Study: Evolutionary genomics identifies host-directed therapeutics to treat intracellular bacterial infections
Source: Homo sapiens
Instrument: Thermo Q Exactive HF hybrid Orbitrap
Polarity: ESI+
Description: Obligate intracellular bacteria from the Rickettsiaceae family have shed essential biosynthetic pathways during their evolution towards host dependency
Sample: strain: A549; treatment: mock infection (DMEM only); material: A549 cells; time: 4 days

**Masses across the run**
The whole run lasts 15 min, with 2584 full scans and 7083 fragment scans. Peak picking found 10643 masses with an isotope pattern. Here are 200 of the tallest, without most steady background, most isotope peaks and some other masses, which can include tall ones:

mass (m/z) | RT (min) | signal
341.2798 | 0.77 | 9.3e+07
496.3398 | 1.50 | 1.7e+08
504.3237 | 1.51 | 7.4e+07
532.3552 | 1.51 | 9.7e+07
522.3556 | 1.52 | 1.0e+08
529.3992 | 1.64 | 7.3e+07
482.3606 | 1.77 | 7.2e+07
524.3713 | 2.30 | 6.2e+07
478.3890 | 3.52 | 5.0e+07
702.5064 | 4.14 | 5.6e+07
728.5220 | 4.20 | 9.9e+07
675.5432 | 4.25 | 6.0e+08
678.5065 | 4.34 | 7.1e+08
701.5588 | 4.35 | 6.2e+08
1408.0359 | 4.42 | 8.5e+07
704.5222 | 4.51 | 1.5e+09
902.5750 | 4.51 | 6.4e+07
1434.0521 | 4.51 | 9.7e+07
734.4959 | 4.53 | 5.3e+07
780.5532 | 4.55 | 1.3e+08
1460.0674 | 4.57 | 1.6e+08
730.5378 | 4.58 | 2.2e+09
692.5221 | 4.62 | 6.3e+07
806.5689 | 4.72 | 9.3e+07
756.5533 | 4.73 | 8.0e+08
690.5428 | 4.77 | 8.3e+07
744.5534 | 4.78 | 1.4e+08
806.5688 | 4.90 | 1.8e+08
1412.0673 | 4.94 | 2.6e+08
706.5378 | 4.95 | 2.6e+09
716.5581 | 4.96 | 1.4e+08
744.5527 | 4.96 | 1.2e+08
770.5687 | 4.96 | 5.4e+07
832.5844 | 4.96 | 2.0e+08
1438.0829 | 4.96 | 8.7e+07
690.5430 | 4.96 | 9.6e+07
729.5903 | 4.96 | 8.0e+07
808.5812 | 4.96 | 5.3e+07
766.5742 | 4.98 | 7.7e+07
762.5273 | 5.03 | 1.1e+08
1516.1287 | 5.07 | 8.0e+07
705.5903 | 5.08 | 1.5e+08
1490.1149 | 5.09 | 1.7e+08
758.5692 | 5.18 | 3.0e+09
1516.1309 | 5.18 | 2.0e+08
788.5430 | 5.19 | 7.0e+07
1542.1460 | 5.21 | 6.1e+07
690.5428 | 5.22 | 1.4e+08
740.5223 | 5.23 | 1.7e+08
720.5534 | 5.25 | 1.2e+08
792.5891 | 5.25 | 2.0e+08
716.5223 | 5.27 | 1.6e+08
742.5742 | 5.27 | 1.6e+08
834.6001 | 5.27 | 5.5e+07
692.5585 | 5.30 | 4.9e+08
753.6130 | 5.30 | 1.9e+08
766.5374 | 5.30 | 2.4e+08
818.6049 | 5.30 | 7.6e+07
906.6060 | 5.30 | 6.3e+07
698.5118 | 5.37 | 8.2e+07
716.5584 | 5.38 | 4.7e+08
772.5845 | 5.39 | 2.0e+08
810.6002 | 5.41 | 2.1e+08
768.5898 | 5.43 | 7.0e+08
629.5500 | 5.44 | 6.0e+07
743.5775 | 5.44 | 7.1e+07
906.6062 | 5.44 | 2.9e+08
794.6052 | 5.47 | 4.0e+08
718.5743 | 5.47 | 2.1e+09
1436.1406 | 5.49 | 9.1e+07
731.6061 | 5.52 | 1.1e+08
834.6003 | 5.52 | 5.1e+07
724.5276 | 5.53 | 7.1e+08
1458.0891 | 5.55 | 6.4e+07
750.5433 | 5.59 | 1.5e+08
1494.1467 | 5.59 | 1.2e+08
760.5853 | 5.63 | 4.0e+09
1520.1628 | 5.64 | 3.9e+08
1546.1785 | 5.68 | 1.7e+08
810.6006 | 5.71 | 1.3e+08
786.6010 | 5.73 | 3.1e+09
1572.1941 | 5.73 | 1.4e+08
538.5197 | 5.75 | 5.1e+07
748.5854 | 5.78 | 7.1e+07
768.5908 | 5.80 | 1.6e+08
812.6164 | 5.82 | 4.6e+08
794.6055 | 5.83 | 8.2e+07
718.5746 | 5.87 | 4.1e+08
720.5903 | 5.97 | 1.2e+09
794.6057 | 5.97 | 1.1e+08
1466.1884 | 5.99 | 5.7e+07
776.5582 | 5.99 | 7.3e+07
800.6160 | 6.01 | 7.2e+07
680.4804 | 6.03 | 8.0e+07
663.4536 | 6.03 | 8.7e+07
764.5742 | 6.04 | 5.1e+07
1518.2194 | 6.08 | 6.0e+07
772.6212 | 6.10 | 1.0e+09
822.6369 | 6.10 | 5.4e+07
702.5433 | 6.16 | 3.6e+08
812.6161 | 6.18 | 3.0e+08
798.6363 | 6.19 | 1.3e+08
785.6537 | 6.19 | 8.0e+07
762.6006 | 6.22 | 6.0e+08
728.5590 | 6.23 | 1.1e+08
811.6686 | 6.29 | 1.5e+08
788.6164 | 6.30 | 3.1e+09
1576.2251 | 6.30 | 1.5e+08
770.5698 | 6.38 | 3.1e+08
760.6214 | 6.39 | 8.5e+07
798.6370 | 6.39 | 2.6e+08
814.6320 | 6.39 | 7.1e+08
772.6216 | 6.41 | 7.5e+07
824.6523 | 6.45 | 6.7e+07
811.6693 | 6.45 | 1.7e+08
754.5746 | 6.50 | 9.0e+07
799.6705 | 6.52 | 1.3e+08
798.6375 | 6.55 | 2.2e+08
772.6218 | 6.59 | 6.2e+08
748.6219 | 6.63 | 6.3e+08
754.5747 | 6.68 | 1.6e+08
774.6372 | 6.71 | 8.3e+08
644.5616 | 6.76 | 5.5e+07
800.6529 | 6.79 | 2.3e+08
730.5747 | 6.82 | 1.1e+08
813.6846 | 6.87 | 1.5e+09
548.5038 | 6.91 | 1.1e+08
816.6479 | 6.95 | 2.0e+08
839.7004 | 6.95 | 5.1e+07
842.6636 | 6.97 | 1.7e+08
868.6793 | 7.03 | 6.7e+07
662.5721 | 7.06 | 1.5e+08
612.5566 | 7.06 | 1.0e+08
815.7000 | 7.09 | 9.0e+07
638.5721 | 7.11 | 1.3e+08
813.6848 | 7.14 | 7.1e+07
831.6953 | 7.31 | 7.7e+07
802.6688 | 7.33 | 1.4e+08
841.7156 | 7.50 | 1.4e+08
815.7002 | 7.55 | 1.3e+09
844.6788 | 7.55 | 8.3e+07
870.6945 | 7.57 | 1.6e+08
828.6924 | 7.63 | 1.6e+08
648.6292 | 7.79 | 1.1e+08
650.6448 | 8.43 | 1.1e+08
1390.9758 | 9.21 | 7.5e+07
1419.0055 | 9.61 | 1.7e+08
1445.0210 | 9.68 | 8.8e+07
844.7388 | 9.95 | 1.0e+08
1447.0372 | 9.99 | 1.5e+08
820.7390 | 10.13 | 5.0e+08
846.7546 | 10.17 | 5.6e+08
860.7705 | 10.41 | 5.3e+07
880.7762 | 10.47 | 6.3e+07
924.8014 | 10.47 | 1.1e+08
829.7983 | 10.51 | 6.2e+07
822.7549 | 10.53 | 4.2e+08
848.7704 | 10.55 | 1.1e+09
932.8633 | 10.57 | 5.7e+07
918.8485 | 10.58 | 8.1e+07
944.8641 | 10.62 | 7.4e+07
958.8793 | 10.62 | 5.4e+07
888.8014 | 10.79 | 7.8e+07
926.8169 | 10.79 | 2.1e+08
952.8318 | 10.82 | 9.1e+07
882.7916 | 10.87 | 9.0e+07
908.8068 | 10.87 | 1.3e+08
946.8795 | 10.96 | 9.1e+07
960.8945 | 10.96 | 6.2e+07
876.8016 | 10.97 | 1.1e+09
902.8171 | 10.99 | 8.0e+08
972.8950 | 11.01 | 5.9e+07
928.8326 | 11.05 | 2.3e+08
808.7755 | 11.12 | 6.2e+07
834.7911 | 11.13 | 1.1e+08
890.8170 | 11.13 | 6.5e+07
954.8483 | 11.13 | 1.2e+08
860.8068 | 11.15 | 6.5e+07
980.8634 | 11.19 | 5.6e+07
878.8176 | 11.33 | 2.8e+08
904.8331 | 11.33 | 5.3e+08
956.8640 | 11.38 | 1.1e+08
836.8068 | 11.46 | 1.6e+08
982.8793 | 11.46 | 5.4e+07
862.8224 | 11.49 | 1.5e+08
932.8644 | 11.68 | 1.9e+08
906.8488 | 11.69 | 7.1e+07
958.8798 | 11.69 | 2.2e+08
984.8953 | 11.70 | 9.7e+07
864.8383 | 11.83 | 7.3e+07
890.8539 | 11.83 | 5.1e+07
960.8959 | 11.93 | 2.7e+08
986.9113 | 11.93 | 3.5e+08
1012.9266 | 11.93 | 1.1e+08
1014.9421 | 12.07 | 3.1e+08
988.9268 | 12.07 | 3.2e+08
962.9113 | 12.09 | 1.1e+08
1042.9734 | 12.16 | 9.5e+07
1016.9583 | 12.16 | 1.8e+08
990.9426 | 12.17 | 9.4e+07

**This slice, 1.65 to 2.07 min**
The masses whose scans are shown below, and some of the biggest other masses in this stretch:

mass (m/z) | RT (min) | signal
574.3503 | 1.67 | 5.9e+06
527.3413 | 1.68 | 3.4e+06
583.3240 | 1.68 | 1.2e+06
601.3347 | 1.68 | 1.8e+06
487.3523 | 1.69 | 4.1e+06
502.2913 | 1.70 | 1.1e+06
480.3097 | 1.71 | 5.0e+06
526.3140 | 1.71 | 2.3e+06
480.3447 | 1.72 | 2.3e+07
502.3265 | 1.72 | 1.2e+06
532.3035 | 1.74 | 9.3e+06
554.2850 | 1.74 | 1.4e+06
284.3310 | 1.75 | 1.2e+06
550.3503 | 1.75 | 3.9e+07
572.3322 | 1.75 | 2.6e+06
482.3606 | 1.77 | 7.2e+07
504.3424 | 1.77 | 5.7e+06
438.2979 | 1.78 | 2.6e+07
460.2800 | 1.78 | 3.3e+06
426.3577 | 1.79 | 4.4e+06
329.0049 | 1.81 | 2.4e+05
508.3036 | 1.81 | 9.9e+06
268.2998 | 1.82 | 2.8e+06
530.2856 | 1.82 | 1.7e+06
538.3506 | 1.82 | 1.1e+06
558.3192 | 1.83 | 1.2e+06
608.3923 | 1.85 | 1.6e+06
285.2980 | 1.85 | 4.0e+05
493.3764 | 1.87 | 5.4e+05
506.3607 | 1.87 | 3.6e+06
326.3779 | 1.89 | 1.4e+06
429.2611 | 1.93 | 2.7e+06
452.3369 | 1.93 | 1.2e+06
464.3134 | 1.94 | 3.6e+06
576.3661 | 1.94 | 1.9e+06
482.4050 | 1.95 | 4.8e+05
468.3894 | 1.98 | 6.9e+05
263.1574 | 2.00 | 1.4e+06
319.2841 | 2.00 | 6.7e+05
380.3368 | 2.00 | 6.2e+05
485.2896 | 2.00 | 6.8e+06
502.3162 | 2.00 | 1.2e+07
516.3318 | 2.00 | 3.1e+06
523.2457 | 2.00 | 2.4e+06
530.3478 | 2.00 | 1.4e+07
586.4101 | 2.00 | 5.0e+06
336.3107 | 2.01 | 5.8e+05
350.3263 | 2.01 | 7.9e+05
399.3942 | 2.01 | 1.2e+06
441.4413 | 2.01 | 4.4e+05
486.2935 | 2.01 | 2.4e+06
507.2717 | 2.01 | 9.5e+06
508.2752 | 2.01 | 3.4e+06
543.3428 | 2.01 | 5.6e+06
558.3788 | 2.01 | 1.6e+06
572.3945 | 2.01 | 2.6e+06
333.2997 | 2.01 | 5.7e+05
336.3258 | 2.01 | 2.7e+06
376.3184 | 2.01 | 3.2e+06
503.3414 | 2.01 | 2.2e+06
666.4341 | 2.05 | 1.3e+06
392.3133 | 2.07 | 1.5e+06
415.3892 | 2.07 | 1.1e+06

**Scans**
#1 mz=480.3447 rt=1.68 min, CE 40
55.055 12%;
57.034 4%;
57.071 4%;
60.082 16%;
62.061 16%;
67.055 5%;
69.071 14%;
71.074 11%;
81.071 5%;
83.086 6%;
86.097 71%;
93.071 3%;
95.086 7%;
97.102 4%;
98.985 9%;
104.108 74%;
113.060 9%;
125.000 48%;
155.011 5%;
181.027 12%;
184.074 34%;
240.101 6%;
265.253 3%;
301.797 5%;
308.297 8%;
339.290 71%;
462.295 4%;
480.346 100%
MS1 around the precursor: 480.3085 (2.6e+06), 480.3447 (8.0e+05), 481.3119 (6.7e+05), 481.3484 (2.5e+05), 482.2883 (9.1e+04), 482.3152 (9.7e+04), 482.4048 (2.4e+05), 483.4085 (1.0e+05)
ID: Probably LPC O-16:1, C24H50NO6P, as [M+H]+. The spectrum may be mixed.
Assigned peaks: m/z 55.055 C4H7+ | m/z 57.034 C3H5O+ | m/z 57.071 C4H9+ | m/z 60.082 C3H10N+ | m/z 62.061 C2H8NO+ | m/z 67.055 C5H7+ | m/z 69.071 C5H9+ | m/z 81.071 C6H9+ | m/z 83.086 C6H11+ | m/z 86.097 C5H12N+ | m/z 95.086 C7H11+ | m/z 97.102 C7H13+ | m/z 98.985 H4O4P+ | m/z 104.108 C5H14NO+ | m/z 113.060 C6H9O2+ | m/z 125.000 C2H6O4P+ | m/z 155.011 C3H8O5P+ | m/z 181.027 C5H10O5P+ | m/z 184.074 C5H15NO4P+ | m/z 240.101 C8H19NO5P+ | m/z 308.297 C20H38NO+ | m/z 480.346 precursor

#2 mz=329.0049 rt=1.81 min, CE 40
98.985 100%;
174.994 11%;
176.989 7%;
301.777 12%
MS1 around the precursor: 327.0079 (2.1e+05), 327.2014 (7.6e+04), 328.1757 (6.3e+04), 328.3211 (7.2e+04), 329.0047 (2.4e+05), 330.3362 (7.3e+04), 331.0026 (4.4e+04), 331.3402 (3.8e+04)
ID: Ion formula probably C9H19Cl3O4P+. What was isolated is the M+2 isotope of that ion.

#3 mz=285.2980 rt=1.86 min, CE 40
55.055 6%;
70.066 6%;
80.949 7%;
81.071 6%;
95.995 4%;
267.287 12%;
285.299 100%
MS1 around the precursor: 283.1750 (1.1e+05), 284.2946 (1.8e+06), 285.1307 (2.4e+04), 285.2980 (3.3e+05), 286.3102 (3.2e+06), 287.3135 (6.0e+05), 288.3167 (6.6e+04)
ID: Ion formula probably C18H38NO+. What was isolated is the M+1 isotope of that ion.

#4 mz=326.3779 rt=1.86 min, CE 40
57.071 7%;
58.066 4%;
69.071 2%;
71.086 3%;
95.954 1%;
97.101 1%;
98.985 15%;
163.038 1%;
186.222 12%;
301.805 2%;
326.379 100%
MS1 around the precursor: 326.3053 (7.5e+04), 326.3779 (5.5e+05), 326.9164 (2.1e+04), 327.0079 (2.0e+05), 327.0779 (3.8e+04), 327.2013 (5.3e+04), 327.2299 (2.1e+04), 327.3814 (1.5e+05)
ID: The ion is C22H48N+. Class: Organonitrogen compounds.
Assigned peaks: m/z 57.071 C4H9+ | m/z 58.066 C3H8N+ | m/z 69.071 C5H9+ | m/z 71.086 C5H11+ | m/z 97.101 C7H13+ | m/z 186.222 C12H28N+ | m/z 326.379 precursor

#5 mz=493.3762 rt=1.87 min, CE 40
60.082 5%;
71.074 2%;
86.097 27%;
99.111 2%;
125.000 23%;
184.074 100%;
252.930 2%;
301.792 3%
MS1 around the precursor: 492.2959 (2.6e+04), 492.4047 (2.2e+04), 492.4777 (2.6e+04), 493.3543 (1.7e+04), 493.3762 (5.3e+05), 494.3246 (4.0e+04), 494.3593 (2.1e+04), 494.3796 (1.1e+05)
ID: Ion formula probably C25H54N2O5P+.
Possible structures for C25H53N2O5P [M+H]+ (probability): 26% CCCCCCCCCCCCCCCCCC(=O)NCCOP(=O)([O-])OCC[N+](C)(C)C | 10% CCCCCCCCCCCCCC(=O)NC(CCCC)COP(=O)([O-])OCC[N+](C)(C)C | 64% something else
Assigned peaks: m/z 60.082 C3H10N+ | m/z 86.097 C5H12N+ | m/z 125.000 C2H6O4P+ | m/z 184.074 C5H15NO4P+

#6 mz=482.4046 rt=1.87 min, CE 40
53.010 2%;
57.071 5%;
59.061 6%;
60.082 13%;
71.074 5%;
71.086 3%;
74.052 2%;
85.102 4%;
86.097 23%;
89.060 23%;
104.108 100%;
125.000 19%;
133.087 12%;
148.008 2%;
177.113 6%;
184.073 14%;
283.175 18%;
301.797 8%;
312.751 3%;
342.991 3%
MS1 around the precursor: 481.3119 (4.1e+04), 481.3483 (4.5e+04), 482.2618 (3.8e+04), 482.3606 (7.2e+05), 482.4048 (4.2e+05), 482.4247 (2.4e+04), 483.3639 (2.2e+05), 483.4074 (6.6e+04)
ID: Ion formula probably C25H56NO7+. The spectrum may be mixed.
Assigned peaks: m/z 57.071 C4H9+

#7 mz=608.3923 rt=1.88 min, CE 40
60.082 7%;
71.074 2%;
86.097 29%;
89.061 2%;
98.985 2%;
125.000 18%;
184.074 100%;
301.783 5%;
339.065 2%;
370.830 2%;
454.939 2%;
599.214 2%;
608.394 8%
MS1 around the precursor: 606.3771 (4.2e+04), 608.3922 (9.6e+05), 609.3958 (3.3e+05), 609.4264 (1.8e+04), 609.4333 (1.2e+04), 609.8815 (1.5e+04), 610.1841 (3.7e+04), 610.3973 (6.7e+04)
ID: Tentatively the lipid PC 22:1;O (C30H58NO9P, [M+H]+).
Assigned peaks: m/z 60.082 C3H10N+ | m/z 86.097 C5H12N+ | m/z 125.000 C2H6O4P+ | m/z 184.074 C5H15NO4P+ | m/z 608.394 precursor

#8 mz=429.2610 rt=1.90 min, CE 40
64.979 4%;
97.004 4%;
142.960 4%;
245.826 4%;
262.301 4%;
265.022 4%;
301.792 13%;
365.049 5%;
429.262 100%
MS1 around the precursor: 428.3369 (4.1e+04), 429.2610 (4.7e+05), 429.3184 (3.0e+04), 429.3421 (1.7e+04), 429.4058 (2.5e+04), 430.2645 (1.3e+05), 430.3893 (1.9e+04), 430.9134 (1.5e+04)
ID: The ion is C24H38NaO5+. This ion alone may not settle the call.

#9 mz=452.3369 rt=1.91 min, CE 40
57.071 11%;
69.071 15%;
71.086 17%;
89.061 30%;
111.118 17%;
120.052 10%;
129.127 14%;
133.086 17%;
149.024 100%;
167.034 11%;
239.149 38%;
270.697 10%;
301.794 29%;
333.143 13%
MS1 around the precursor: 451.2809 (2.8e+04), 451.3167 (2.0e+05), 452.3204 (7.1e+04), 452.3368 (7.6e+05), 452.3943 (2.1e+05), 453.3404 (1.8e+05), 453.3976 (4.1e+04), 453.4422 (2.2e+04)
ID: Likely formula C26H42O5 ([M+NH4]+, ion C26H46NO5+).
Assigned peaks: m/z 57.071 C4H9+ | m/z 69.071 C5H9+ | m/z 71.086 C5H11+ | m/z 111.118 C8H15+ | m/z 149.024 C8H5O3+ | m/z 167.034 C8H7O4+

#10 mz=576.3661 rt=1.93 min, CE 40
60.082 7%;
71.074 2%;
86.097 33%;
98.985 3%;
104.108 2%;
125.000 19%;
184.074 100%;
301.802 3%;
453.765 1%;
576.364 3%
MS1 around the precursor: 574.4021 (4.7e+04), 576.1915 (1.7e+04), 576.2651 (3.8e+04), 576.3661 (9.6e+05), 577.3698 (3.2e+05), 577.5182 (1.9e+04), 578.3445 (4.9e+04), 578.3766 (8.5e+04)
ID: Tentatively the lipid PC 21:1;O (C29H56NO9P, [M+H-H2O]+).
Assigned peaks: m/z 60.082 C3H10N+ | m/z 86.097 C5H12N+ | m/z 125.000 C2H6O4P+ | m/z 184.074 C5H15NO4P+ | m/z 576.364 precursor

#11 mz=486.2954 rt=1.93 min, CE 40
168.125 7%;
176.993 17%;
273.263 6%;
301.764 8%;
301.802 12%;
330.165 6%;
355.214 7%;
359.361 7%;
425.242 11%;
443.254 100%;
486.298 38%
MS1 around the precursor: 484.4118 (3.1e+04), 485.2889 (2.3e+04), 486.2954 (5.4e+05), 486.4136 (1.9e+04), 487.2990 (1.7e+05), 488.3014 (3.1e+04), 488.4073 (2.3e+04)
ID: The ion is C23H46NNaO6P+. A better scan would help confirm this.

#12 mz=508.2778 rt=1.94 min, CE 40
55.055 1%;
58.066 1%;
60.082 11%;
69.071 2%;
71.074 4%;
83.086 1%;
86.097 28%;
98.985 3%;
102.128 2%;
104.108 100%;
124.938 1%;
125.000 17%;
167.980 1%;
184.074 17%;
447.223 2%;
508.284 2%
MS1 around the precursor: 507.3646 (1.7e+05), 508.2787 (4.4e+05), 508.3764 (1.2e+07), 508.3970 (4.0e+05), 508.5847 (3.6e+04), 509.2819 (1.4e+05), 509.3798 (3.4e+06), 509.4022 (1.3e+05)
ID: Tentative formulas, best first: C27H39N3NaO5+, score 0.50. Top candidate: [M+Na]+ of C27H39N3O5. If C27H39N3NaO5+: assigned product ions: 104.108 C5H14NO+, 86.097 C5H12N+, 60.082 C3H10N+. The spectrum may be mixed.

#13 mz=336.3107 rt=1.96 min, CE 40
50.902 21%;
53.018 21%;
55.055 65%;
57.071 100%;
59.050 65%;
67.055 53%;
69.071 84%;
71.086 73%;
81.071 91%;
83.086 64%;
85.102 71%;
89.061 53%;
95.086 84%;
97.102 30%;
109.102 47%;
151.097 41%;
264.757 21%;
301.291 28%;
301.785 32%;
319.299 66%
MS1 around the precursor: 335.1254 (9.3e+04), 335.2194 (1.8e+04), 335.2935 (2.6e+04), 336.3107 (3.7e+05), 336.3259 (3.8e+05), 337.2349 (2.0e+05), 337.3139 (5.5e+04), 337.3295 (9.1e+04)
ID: [M+NH4]+ of C18H38O4; a weak lead is Triethylene Glycol Monododecyl Ether, CCCCCCCCCCCCOCCOCCOCCO or something close to it. A better scan would help confirm this. The spectrum may be mixed.
Possible structures for C18H38O4 [M+NH4]+ (probability): 32% Triethylene Glycol Monododecyl Ether, CCCCCCCCCCCCOCCOCCOCCO | 68% something else
Assigned peaks: m/z 55.055 C4H7+ | m/z 57.071 C4H9+ | m/z 59.050 C3H7O+ | m/z 67.055 C5H7+ | m/z 69.071 C5H9+ | m/z 71.086 C5H11+ | m/z 81.071 C6H9+ | m/z 83.086 C6H11+ | m/z 85.102 C6H13+ | m/z 95.086 C7H11+ | m/z 97.102 C7H13+ | m/z 109.102 C8H13+ | m/z 151.097 C6H15O4+

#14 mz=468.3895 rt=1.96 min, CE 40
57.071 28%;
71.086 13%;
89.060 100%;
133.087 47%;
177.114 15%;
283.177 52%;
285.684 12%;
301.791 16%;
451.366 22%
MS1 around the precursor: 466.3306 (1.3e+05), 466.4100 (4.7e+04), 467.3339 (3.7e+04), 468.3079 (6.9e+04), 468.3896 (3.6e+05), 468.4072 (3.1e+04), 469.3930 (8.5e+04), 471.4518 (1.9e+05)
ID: Likely formula C24H50O7 ([M+NH4]+, ion C24H54NO7+). Class: Organooxygen compounds.
Possible structures for C24H50O7 [M+NH4]+ (probability): 9% Hexaethylene glycol monododecyl ether, CCCCCCCCCCCCOCCOCCOCCOCCOCCOCCO | 5% CCCCCCCCCCC(C)OCCOCCOCCOCCOCCOCCO (in silico) | 4% CCCCCCCC(CCCC)OCCOCCOCCOCCOCCOCCO | 82% something else
Assigned peaks: m/z 57.071 C4H9+ | m/z 71.086 C5H11+ | m/z 283.177 C12H27O7+ | m/z 451.366 C24H51O7+

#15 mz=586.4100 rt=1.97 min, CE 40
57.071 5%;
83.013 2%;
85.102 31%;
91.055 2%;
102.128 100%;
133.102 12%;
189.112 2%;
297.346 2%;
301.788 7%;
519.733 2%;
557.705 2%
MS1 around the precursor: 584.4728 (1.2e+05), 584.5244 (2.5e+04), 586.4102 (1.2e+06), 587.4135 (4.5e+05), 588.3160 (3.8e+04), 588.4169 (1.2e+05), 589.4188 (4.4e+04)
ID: Tentative formulas, best first: C35H56NO6+, score 0.88. If C35H56NO6+: peaks explained: 133.102 C10H13+, 102.128 C6H16N+, 85.102 C6H13+, 57.071 C4H9+.

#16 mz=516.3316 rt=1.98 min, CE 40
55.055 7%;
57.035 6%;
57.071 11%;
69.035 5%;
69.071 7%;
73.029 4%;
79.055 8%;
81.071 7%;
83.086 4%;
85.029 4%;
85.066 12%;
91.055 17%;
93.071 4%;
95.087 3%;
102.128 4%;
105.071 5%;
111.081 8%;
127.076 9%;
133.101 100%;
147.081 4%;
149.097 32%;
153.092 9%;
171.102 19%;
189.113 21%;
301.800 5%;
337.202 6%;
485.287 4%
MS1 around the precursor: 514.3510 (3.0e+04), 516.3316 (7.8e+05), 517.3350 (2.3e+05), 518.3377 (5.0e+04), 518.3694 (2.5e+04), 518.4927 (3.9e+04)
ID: Likely formula C30H42O6 ([M+NH4]+, ion C30H46NO6+).
Assigned peaks: m/z 55.055 C4H7+ | m/z 57.035 C3H5O+ | m/z 57.071 C4H9+ | m/z 69.035 C4H5O+ | m/z 69.071 C5H9+ | m/z 73.029 C3H5O2+ | m/z 79.055 C6H7+ | m/z 81.071 C6H9+ | m/z 85.066 C5H9O+ | m/z 91.055 C7H7+ | m/z 93.071 C7H9+ | m/z 105.071 C8H9+ | m/z 111.081 C7H11O+ | m/z 127.076 C7H11O2+ | m/z 133.101 C10H13+ | m/z 149.097 C10H13O+ | m/z 153.092 C9H13O2+ | m/z 171.102 C9H15O3+ | m/z 189.113 C9H17O4+

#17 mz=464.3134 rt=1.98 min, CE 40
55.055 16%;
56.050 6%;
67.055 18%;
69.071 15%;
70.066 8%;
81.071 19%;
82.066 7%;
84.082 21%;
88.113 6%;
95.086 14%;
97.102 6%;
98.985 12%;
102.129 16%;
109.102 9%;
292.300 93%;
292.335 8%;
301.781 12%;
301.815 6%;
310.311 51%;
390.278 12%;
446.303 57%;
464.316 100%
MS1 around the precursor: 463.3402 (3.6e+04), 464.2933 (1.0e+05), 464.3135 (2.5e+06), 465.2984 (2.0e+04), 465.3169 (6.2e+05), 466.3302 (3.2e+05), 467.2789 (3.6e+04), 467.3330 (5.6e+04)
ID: The ion is C23H47NO6P+.

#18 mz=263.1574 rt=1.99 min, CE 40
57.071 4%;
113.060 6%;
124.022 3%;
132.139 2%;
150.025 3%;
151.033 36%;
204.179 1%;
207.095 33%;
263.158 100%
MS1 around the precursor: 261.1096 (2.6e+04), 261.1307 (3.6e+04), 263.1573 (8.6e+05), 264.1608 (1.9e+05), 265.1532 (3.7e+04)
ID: [M+H]+ of C15H22N2S; best candidate, uncertain: N,N-dibutyl-1,3-benzothiazol-2-amine, CCCCN(CCCC)c1nc2ccccc2s1. Class: Benzothiazoles.
Possible structures for C15H22N2S [M+H]+ (probability): 50% N,N-dibutyl-1,3-benzothiazol-2-amine, CCCCN(CCCC)c1nc2ccccc2s1 | 4% N,N-bis(2-methylpropyl)-1,3-benzothiazol-2-amine, CC(C)CN(CC(C)C)c1nc2ccccc2s1 | 46% something else
Assigned peaks: m/z 57.071 C4H9+ | m/z 124.022 C6H6NS+ | m/z 151.033 C7H7N2S+ | m/z 263.158 precursor

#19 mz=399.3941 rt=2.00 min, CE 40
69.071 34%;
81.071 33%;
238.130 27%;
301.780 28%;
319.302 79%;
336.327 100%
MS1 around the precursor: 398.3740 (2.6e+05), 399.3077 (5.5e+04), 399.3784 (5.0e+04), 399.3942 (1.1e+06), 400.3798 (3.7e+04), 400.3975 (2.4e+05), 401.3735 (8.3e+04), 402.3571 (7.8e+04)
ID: Ion formula probably C24H51N2O2+. A better scan would help confirm this.
Assigned peaks: m/z 69.071 C5H9+ | m/z 81.071 C6H9+ | m/z 336.327 C22H42NO+

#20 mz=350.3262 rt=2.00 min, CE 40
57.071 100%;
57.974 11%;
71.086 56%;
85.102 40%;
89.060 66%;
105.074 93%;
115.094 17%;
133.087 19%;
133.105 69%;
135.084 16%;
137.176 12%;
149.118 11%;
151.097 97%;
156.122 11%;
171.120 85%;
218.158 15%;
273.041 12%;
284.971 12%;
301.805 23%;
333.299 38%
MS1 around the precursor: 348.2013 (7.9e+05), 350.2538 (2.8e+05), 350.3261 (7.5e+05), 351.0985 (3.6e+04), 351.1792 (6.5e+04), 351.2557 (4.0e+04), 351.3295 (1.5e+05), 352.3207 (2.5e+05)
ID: [M+NH4]+ of C19H40O4; a weak lead is 2-[2-(2-tridecoxyethoxy)ethoxy]ethanol, CCCCCCCCCCCCCOCCOCCOCCO or something close to it.

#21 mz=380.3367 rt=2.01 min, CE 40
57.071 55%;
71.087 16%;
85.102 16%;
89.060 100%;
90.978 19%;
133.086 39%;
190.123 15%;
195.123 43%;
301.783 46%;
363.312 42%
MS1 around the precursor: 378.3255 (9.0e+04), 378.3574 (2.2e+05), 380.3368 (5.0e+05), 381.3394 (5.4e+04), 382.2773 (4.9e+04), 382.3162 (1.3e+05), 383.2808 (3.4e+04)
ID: Likely 3,6,9,12-Tetraoxatetracosan-1-ol, CCCCCCCCCCCCOCCOCCOCCOCCO or a close isomer (C20H42O5, [M+NH4]+). Class: Organooxygen compounds.
Assigned peaks: m/z 57.071 C4H9+ | m/z 71.087 C5H11+ | m/z 85.102 C6H13+ | m/z 363.312 C20H43O5+

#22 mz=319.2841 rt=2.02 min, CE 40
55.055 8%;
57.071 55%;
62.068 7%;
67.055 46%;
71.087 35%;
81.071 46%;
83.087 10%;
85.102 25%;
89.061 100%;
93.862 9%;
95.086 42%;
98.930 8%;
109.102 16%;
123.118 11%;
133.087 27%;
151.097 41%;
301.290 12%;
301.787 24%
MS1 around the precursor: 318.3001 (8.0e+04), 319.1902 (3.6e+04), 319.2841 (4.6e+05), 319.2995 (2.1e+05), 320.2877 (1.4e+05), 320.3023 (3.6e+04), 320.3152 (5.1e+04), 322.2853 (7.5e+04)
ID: Comes out with scan 13, and together they fit one molecule, C18H38O4, as [M+NH4]+ there and [M+H]+ here. Formula C18H38O4, ion [M+H]+. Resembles Triethylene Glycol Monododecyl Ether (CCCCCCCCCCCCOCCOCCOCCO) but not peak for peak; possibly an isomer. Chain isomers are possible.
Assigned peaks: m/z 57.071 C4H9+ | m/z 71.087 C5H11+ | m/z 85.102 C6H13+ | m/z 151.097 C6H15O4+

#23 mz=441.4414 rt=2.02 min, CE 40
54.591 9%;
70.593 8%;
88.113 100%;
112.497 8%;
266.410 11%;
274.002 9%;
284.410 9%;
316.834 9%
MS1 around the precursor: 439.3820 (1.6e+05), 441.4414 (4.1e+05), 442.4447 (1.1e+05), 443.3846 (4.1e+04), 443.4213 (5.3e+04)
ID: Ion formula probably C27H57N2O2+.
Assigned peaks: m/z 88.113 C5H14N+

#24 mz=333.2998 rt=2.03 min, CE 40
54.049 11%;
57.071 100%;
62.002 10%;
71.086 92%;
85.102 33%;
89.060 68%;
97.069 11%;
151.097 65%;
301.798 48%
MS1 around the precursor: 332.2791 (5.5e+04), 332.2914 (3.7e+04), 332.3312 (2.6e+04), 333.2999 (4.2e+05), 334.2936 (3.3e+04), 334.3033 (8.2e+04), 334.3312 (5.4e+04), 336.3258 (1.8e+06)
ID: Comes out with scan 20, and the two masses fit one molecule, C19H40O4, as [M+NH4]+ there and [M+H]+ here. [M+H]+ of C19H40O4; a weak lead is 2-[2-(2-tridecoxyethoxy)ethoxy]ethanol, CCCCCCCCCCCCCOCCOCCOCCO or something close to it. Class: Organooxygen compounds.
Assigned peaks: m/z 57.071 C4H9+ | m/z 71.086 C5H11+ | m/z 85.102 C6H13+ | m/z 151.097 C6H15O4+

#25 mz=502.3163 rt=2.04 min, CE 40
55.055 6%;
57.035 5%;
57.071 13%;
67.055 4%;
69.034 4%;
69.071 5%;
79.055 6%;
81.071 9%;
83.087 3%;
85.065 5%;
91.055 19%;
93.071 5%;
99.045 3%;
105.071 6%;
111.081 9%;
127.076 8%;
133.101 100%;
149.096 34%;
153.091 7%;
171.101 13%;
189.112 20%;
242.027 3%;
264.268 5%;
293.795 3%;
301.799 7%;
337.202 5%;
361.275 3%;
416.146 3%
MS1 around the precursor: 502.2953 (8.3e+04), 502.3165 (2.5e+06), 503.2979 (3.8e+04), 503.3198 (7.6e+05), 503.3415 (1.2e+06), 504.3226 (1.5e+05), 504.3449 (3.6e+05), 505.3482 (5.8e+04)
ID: [M+NH4]+ of C29H40O6, probably CCCc1ccc(C2OC(C(O)CO)C3OC(c4ccc(CCC)cc4)OC(CCC)C3O2)cc1. Class: Benzene and substituted derivatives.
Possible structures for C29H40O6 [M+NH4]+ (probability): 79% CCCc1ccc(C2OC(C(O)CO)C3OC(c4ccc(CCC)cc4)OC(CCC)C3O2)cc1 | 21% something else
Assigned peaks: m/z 55.055 C4H7+ | m/z 57.035 C3H5O+ | m/z 57.071 C4H9+ | m/z 67.055 C5H7+ | m/z 69.034 C4H5O+ | m/z 69.071 C5H9+ | m/z 79.055 C6H7+ | m/z 81.071 C6H9+ | m/z 85.065 C5H9O+ | m/z 91.055 C7H7+ benzyl/tropylium | m/z 93.071 C7H9+ | m/z 105.071 C8H9+ | m/z 111.081 C7H11O+ | m/z 127.076 C7H11O2+ | m/z 133.101 C10H13+ | m/z 149.096 C10H13O+ | m/z 153.091 C9H13O2+ | m/z 337.202 C19H29O5+

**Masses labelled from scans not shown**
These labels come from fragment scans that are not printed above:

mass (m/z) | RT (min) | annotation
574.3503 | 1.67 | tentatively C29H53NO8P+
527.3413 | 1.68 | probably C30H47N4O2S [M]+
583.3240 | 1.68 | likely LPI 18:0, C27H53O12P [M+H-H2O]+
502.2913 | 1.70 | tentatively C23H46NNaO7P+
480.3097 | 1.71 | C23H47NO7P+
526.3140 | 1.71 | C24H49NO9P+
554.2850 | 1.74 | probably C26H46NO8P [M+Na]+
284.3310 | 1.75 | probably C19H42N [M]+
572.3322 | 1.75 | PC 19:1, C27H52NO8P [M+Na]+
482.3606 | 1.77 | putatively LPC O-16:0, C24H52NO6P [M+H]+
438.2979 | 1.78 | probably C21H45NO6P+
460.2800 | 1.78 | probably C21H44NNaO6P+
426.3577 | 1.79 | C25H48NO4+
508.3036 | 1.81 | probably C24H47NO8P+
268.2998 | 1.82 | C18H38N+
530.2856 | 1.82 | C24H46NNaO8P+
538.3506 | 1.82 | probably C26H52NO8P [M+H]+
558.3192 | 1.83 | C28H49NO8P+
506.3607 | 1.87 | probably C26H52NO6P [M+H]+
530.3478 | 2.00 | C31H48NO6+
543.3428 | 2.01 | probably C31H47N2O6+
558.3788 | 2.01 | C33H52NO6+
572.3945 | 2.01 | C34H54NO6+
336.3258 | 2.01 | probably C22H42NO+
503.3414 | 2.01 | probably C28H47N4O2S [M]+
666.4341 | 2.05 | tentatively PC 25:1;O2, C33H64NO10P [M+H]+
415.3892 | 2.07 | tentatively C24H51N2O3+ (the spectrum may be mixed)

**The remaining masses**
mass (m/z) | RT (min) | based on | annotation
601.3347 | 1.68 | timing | probably [M+H]+ of the molecule that gives 583.3240 (likely LPI 18:0)
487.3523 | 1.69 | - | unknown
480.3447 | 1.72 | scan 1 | likely LPC O-16:1, C24H50NO6P [M+H]+ (the spectrum may be mixed)
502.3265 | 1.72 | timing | probably [M+Na]+ of the molecule that gives 480.3447 (likely LPC O-16:1)
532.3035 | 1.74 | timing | probably [M+H]+ of the molecule that gives 554.2850 (C26H46NO8P)
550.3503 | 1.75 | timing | probably [M+H]+ of the molecule that gives 572.3322 (PC 19:1)
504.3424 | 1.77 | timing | probably [M+Na]+ of the molecule that gives 482.3606 (putatively LPC O-16:0)
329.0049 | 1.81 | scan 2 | perhaps an isotope peak of C9H19Cl3O4P+
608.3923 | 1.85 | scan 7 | tentatively PC 22:1;O, C30H58NO9P [M+H]+
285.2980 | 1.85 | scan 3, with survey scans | probably an isotope peak of 284.2946
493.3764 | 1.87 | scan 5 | tentatively C25H54N2O5P+
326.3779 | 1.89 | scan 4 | C22H48N+
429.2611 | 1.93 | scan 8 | probably C24H38NaO5+
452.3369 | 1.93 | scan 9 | probably C26H42O5 [M+NH4]+
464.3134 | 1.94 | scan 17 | probably C23H47NO6P+
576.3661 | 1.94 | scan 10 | tentatively PC 21:1;O, C29H56NO9P [M+H-H2O]+
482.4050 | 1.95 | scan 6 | tentatively C25H56NO7+ (the spectrum may be mixed)
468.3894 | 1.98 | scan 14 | probably C24H50O7 [M+NH4]+
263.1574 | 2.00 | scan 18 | tentatively N,N-dibutyl-1,3-benzothiazol-2-amine, C15H22N2S [M+H]+, usually a lab contaminant
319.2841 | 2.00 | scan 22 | tentatively Triethylene Glycol Monododecyl Ether or an isomer, C18H38O4 [M+H]+, usually a lab contaminant
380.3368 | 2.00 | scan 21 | likely 3,6,9,12-Tetraoxatetracosan-1-ol or an isomer, C20H42O5 [M+NH4]+, usually a lab contaminant
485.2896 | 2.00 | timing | probably [M+H]+ of the molecule that gives 502.3162 (C29H40O6)
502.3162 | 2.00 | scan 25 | likely CCCc1ccc(C2OC(C(O)CO)C3OC(c4ccc(CCC)cc4)OC(CCC)C3O2)cc1, C29H40O6 [M+NH4]+
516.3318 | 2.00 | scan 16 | probably C30H42O6 [M+NH4]+
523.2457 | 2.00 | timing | probably [M+K]+ of the molecule that gives 502.3162 (C29H40O6)
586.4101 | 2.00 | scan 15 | unknown
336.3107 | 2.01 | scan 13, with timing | probably [M+NH4]+ of the molecule that gives 319.2841 (tentatively Triethylene Glycol Monododecyl Ether or an isomer), usually a lab contaminant
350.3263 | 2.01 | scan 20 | tentatively 2-[2-(2-tridecoxyethoxy)ethoxy]ethanol or an isomer, C19H40O4 [M+NH4]+, usually a lab contaminant
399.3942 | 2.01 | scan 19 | tentatively C24H51N2O2+
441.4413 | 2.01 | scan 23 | tentatively C27H57N2O2+
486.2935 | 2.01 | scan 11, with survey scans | probably an isotope peak of 485.2896, and not the ion that its scan alone suggests
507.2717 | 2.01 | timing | probably [M+Na]+ of the molecule that gives 502.3162 (C29H40O6)
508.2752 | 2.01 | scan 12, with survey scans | probably an isotope peak of 507.2717
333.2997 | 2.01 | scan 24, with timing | probably [M+H]+ of the molecule that gives 350.3263 (tentatively 2-[2-(2-tridecoxyethoxy)ethoxy]ethanol or an isomer), usually a lab contaminant
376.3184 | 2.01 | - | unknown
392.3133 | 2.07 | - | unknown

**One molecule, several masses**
- At 1.68 min, 2 masses probably come from one molecule, likely LPI 18:0 (C27H53O12P): 583.3240 [M+H-H2O]+ and 601.3347 [M+H]+.
- At 1.72 min, 2 masses probably come from one molecule, likely LPC O-16:1 (C24H50NO6P): 480.3447 [M+H]+ and 502.3265 [M+Na]+.
- At 1.74 min, 2 masses probably come from one molecule, C26H46NO8P: 554.2850 [M+Na]+ and 532.3035 [M+H]+.
- At 1.75 min, 2 masses probably come from one molecule, PC 19:1 (C27H52NO8P): 572.3322 [M+Na]+ and 550.3503 [M+H]+.
- At 1.77 min, 2 masses probably come from one molecule, putatively LPC O-16:0 (C24H52NO6P): 482.3606 [M+H]+ and 504.3424 [M+Na]+.
- At 2.00 min, 4 masses probably come from one molecule, likely CCCc1ccc(C2OC(C(O)CO)C3OC(c4ccc(CCC)cc4)OC(CCC)C3O2)cc1 (C29H40O6): 502.3162 [M+NH4]+, 485.2896 [M+H]+, 507.2717 [M+Na]+ and 523.2457 [M+K]+.
- At 2.00 min, 2 masses probably come from one molecule, tentatively Triethylene Glycol Monododecyl Ether or an isomer (C18H38O4), usually a lab contaminant: 319.2841 [M+H]+ and 336.3107 [M+NH4]+.
- At 2.01 min, 2 masses probably come from one molecule, tentatively 2-[2-(2-tridecoxyethoxy)ethoxy]ethanol or an isomer (C19H40O4), usually a lab contaminant: 350.3263 [M+NH4]+ and 333.2997 [M+H]+.